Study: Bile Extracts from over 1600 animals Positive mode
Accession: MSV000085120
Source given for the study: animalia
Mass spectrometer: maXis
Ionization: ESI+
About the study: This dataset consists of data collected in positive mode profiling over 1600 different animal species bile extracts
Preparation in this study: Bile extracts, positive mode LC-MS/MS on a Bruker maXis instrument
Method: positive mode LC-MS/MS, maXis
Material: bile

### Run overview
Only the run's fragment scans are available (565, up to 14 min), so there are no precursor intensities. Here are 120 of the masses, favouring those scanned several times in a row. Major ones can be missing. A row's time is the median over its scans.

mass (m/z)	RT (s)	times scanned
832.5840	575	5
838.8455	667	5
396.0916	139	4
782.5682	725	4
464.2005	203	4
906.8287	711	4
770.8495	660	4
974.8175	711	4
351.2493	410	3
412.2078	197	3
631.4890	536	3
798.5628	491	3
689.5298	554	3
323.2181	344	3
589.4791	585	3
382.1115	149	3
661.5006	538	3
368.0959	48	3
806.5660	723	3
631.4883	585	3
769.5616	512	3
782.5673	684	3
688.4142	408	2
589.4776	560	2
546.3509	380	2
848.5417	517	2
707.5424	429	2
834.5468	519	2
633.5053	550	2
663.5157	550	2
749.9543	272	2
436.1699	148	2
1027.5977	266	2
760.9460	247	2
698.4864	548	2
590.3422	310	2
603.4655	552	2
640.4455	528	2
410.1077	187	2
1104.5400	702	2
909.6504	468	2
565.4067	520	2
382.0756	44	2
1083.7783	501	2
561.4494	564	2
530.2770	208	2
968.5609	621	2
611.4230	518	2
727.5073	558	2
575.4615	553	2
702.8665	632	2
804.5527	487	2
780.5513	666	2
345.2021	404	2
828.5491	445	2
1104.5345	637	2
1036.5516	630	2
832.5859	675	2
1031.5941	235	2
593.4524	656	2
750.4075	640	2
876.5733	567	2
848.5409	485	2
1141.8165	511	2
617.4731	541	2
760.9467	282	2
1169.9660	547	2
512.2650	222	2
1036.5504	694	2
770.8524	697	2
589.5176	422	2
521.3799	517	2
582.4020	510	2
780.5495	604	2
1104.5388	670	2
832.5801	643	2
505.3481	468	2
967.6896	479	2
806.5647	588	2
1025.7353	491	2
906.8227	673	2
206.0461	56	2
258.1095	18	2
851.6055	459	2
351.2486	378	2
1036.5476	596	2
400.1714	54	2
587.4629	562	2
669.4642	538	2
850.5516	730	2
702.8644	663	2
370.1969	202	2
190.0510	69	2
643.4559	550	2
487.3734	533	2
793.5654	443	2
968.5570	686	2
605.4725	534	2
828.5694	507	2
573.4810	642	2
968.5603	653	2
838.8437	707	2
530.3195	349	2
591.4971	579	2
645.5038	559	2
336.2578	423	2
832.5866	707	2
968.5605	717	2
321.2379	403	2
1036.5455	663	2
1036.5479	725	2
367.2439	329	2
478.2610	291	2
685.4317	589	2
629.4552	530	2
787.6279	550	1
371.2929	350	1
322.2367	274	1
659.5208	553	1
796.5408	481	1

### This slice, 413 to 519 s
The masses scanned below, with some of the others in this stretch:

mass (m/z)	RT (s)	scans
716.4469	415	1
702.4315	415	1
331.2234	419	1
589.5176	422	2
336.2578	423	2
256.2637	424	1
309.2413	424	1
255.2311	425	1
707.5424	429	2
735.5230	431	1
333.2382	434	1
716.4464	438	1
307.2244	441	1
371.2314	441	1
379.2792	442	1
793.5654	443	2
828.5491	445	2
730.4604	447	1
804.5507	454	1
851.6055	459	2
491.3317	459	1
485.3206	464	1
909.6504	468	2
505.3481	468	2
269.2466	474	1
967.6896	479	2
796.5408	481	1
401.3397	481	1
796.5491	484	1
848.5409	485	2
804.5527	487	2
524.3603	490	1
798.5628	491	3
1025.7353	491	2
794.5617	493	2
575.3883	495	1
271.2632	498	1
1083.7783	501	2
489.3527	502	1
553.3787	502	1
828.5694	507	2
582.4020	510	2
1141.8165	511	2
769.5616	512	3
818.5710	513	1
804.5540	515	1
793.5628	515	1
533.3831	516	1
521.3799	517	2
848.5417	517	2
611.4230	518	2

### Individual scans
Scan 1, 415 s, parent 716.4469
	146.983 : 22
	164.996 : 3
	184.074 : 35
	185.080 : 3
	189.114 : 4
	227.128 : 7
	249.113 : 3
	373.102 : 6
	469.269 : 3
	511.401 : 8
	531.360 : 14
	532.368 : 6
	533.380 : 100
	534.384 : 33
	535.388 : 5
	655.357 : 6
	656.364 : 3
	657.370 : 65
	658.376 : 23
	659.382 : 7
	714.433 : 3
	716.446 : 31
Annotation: A weak lead: PC 27:1;O2, C35H68NO10P, [M+Na]+. (p = 0.64).
Peak formulas, by exact mass: m/z 657.370 C32H59NaO10P+ loss of C3H9N; m/z 716.446 precursor

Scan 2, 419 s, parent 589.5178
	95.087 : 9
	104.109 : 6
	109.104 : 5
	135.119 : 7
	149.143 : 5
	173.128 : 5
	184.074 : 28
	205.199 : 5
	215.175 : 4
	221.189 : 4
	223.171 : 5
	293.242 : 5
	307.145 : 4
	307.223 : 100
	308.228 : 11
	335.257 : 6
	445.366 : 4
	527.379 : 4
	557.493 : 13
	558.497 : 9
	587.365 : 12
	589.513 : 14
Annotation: Tentative composition C38H69O4+. This ion alone may not settle the call. Some main peaks are unassigned, so the spectrum may be mixed.

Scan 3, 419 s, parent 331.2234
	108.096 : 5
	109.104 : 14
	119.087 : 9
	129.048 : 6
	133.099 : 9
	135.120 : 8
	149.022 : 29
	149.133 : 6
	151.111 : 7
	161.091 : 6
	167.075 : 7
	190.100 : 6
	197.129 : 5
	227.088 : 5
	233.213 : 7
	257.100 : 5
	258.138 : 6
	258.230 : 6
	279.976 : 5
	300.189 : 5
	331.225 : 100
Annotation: Ion formula C19H32NaO3+; adduct and structure open. This ion alone may not settle the call.

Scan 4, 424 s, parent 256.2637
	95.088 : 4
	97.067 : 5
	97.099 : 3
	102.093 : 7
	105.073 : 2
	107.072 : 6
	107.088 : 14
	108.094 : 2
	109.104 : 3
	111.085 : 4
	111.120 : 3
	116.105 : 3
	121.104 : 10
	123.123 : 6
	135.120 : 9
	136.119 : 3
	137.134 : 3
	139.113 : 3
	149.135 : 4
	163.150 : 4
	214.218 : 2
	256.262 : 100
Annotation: Ion formula C16H34NO+; adduct and structure open. This scan alone may not settle the call.

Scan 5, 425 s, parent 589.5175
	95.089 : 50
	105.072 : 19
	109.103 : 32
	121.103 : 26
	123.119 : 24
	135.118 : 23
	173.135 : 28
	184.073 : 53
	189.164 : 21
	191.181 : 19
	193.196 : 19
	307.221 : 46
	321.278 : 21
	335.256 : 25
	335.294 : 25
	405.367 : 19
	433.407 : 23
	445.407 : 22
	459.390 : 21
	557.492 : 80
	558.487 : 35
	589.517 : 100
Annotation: Mass differences fit CH4O to 557.492. By mass alone: 123.119 C9H15+, 121.103 C9H13+, 109.103 C8H13+.

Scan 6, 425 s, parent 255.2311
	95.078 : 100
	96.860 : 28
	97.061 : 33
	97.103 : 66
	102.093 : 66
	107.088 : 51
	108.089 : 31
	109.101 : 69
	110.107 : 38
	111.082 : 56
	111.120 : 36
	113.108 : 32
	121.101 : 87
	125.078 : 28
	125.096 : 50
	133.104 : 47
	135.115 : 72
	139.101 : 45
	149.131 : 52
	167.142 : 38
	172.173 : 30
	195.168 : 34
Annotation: Tentative composition C16H31O2+. Some main peaks are unassigned, so the spectrum may be mixed.

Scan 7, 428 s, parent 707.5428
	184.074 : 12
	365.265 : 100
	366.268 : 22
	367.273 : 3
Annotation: Tentative composition C40H76NaO8+. (p = 0.64).
Peak formulas, by exact mass: m/z 365.265 C20H38NaO4+

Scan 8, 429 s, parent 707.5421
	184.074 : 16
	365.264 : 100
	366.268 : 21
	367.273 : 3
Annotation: Tentative composition C40H76NaO8+. (p = 0.64).
Peak formulas, by exact mass: m/z 365.264 C20H38NaO4+

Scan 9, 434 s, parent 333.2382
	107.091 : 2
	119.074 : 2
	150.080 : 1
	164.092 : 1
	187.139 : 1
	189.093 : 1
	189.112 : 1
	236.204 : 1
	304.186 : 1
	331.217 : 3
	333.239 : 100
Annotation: Tentative composition C19H34NaO3+. This ion alone may not settle the call.

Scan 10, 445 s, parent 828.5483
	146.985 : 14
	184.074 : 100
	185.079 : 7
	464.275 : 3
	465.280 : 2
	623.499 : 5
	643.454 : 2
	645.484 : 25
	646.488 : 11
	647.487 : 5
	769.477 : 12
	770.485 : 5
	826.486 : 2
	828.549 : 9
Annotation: Tentative composition C46H80NNaO8P+. (p = 0.89). Class: Glycerophospholipids.
Peak formulas, by exact mass: m/z 146.985 C4H4O4P+; m/z 769.477 C43H71NaO8P+ loss of C3H9N; m/z 770.485 C42H70NNaO8P+ loss of C4H10; m/z 828.549 precursor

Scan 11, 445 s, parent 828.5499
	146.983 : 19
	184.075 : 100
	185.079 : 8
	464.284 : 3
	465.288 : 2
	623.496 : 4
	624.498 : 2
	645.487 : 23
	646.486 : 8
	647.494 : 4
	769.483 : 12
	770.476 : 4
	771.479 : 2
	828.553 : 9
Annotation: Tentative composition C46H80NNaO8P+. (p = 0.89). Class: Glycerophospholipids.
Peak formulas, by exact mass: m/z 769.483 C43H71NaO8P+ loss of C3H9N; m/z 770.476 C42H70NNaO8P+ loss of C4H10; m/z 828.553 precursor

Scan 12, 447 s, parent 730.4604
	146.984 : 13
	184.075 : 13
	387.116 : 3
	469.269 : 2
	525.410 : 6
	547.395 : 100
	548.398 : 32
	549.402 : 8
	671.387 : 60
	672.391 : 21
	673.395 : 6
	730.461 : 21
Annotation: A weak lead: PC 28:1;O2, C36H70NO10P, [M+Na]+. (p = 0.97).
Peak formulas, by exact mass: m/z 671.387 C33H61NaO10P+ loss of C3H9N; m/z 730.461 precursor

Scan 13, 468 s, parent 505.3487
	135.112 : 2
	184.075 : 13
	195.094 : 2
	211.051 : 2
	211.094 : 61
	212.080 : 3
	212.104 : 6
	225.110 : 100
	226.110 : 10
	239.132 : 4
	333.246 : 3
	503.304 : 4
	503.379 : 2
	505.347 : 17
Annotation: Candidate ion formulas, none certain: C25H49N2O8+, score 0.14.

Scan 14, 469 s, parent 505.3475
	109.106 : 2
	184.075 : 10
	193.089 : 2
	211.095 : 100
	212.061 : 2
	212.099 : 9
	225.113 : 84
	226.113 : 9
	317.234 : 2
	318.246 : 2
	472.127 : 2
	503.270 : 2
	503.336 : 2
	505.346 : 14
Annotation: Candidate ion formulas, none certain: C25H49N2O8+, score 0.16.

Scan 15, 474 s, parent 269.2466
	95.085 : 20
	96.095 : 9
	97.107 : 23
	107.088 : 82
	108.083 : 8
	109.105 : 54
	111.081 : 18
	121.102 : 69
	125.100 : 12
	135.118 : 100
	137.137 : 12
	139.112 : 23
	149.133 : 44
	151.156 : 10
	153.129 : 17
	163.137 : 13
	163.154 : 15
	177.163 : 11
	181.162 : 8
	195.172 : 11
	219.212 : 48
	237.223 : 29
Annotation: Probably FA 16:1 methyl ester, C17H32O2, as [M+H]+. (p = 0.71).
Peak formulas, by exact mass: m/z 95.085 C7H11+; m/z 107.088 C8H11+; m/z 111.081 C7H11O+; m/z 121.102 C9H13+; m/z 135.118 C10H15+; m/z 139.112 C9H15O+; m/z 153.129 C10H17O+; m/z 219.212 C16H27+; m/z 237.223 C16H29O+ loss of CH4O

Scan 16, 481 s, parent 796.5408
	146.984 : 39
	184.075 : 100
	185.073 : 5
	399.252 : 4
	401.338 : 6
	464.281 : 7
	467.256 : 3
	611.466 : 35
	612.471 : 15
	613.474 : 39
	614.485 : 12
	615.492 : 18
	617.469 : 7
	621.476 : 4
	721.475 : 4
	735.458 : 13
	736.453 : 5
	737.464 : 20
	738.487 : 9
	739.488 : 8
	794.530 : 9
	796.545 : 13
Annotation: Tentative composition C42H80NNaO9P+. (p = 0.64).
Peak formulas, by exact mass: m/z 721.475 C39H71NaO8P+ loss of C3H9NO; m/z 739.488 C39H73NaO9P+ loss of C3H7N; m/z 796.545 precursor

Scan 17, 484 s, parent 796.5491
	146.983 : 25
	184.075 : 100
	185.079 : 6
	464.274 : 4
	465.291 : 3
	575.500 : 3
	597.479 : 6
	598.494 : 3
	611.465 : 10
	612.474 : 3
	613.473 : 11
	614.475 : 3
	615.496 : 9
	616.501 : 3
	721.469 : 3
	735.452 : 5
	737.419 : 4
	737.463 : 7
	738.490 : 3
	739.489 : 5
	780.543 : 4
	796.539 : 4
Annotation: Tentative composition C42H80NNaO9P+. (p = 0.64).
Peak formulas, by exact mass: m/z 739.489 C39H73NaO9P+ loss of C3H7N

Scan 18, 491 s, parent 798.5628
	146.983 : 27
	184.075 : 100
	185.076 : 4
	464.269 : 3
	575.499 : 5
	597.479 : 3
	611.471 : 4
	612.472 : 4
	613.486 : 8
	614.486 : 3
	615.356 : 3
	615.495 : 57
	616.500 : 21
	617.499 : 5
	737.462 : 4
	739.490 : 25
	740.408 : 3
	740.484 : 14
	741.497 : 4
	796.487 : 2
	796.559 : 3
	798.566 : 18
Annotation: Tentative composition C42H82NNaO9P+. This ion alone may not settle the call. (p = 0.51).
Peak formulas, by exact mass: m/z 739.490 C39H73NaO9P+ loss of C3H9N; m/z 740.484 C38H72NNaO9P+ loss of C4H10; m/z 798.566 precursor

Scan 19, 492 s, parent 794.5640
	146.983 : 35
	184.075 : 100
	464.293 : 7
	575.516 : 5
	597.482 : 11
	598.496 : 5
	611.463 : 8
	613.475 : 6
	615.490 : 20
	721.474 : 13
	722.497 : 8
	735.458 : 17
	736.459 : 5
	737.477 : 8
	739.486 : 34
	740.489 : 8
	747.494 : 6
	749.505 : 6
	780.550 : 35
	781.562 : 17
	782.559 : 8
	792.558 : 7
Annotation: C45H81NO8P+; most likely C45H80NO8P as [M+H]+. No structure assigned. (p = 0.76). Class: Glycerophospholipids.
Peak formulas, by exact mass: m/z 146.983 C4H4O4P+; m/z 464.293 C26H43NO4P+; m/z 780.550 C44H79NO8P+ loss of CH2

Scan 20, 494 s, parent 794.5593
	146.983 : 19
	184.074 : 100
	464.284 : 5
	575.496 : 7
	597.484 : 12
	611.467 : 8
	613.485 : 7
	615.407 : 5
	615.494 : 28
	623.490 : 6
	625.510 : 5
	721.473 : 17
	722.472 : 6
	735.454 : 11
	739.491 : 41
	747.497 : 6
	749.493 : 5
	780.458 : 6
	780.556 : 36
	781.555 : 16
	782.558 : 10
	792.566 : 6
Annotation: Tentative composition C45H81NO8P+.
Peak formulas, by exact mass: m/z 146.983 C4H4O4P+; m/z 184.074 C5H15NO4P+; m/z 464.284 C22H43NO7P+; m/z 615.407 C33H60O8P+; m/z 722.472 C40H69NO8P+ loss of C5H12; m/z 780.556 C44H79NO8P+ loss of CH2

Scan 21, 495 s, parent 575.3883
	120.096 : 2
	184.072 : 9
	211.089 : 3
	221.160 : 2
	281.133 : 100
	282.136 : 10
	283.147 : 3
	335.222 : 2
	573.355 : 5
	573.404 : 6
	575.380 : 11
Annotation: No annotation.

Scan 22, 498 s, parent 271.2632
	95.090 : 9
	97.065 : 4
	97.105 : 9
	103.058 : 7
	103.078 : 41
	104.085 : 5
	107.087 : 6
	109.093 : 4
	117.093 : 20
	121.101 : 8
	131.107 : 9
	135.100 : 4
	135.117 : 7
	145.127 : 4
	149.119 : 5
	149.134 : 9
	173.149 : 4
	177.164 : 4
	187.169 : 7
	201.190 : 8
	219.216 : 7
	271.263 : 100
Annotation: Ion formula C17H35O2+; adduct and structure open.

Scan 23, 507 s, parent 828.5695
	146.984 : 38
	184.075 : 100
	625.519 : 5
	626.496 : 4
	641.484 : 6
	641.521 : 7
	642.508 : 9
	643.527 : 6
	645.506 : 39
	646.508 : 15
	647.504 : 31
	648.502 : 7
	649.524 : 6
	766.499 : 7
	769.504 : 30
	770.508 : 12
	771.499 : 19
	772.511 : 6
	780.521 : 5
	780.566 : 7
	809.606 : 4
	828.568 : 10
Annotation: Tentative composition C43H84NNaO10P+. (p = 0.76).
Peak formulas, by exact mass: m/z 769.504 C40H75NaO10P+ loss of C3H9N; m/z 772.511 C39H76NNaO10P+ loss of C4H8; m/z 828.568 precursor

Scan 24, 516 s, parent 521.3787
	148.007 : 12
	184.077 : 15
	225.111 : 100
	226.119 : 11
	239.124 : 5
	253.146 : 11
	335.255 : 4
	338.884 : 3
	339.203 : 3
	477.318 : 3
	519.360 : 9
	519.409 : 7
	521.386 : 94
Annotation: Candidate ion formulas, none certain: C26H53N2O8+, score 0.14.

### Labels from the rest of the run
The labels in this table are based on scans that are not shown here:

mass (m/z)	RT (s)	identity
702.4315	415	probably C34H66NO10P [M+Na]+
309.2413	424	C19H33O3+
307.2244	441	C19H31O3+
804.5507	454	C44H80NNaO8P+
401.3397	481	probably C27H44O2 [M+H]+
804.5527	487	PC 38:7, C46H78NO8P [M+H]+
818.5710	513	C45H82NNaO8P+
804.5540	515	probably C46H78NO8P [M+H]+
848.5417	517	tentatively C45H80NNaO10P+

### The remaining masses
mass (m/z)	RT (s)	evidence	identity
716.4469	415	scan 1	tentatively PC 27:1;O2, C35H68NO10P [M+Na]+
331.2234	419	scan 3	probably C19H32NaO3+
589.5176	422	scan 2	tentatively C38H69O4+ (the spectrum may be mixed)
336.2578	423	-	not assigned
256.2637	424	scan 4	probably C16H34NO+
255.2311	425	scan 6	tentatively C16H31O2+ (the spectrum may be mixed)
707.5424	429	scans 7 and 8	tentatively C40H76NaO8+
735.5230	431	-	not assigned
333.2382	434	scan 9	tentatively C19H34NaO3+
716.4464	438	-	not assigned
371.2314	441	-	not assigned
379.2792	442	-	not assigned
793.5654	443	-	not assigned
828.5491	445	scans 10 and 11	tentatively C46H80NNaO8P+
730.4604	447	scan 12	tentatively PC 28:1;O2, C36H70NO10P [M+Na]+
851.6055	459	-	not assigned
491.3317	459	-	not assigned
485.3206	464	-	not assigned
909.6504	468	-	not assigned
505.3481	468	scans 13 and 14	not assigned
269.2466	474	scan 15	likely FA 16:1 methyl ester, C17H32O2 [M+H]+
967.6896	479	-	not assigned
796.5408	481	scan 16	tentatively C42H80NNaO9P+
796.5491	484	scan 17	tentatively C42H80NNaO9P+
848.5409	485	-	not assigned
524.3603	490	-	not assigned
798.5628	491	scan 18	tentatively C42H82NNaO9P+
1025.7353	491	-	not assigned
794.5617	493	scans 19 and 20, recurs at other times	probably C45H80NO8P [M+H]+ (perhaps background, or a peak's tail)
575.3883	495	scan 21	not assigned
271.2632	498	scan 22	probably C17H35O2+
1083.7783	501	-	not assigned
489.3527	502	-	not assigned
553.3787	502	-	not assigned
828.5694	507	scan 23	tentatively C43H84NNaO10P+
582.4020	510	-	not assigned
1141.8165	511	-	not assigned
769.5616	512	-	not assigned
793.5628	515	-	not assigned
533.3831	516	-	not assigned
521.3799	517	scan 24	not assigned
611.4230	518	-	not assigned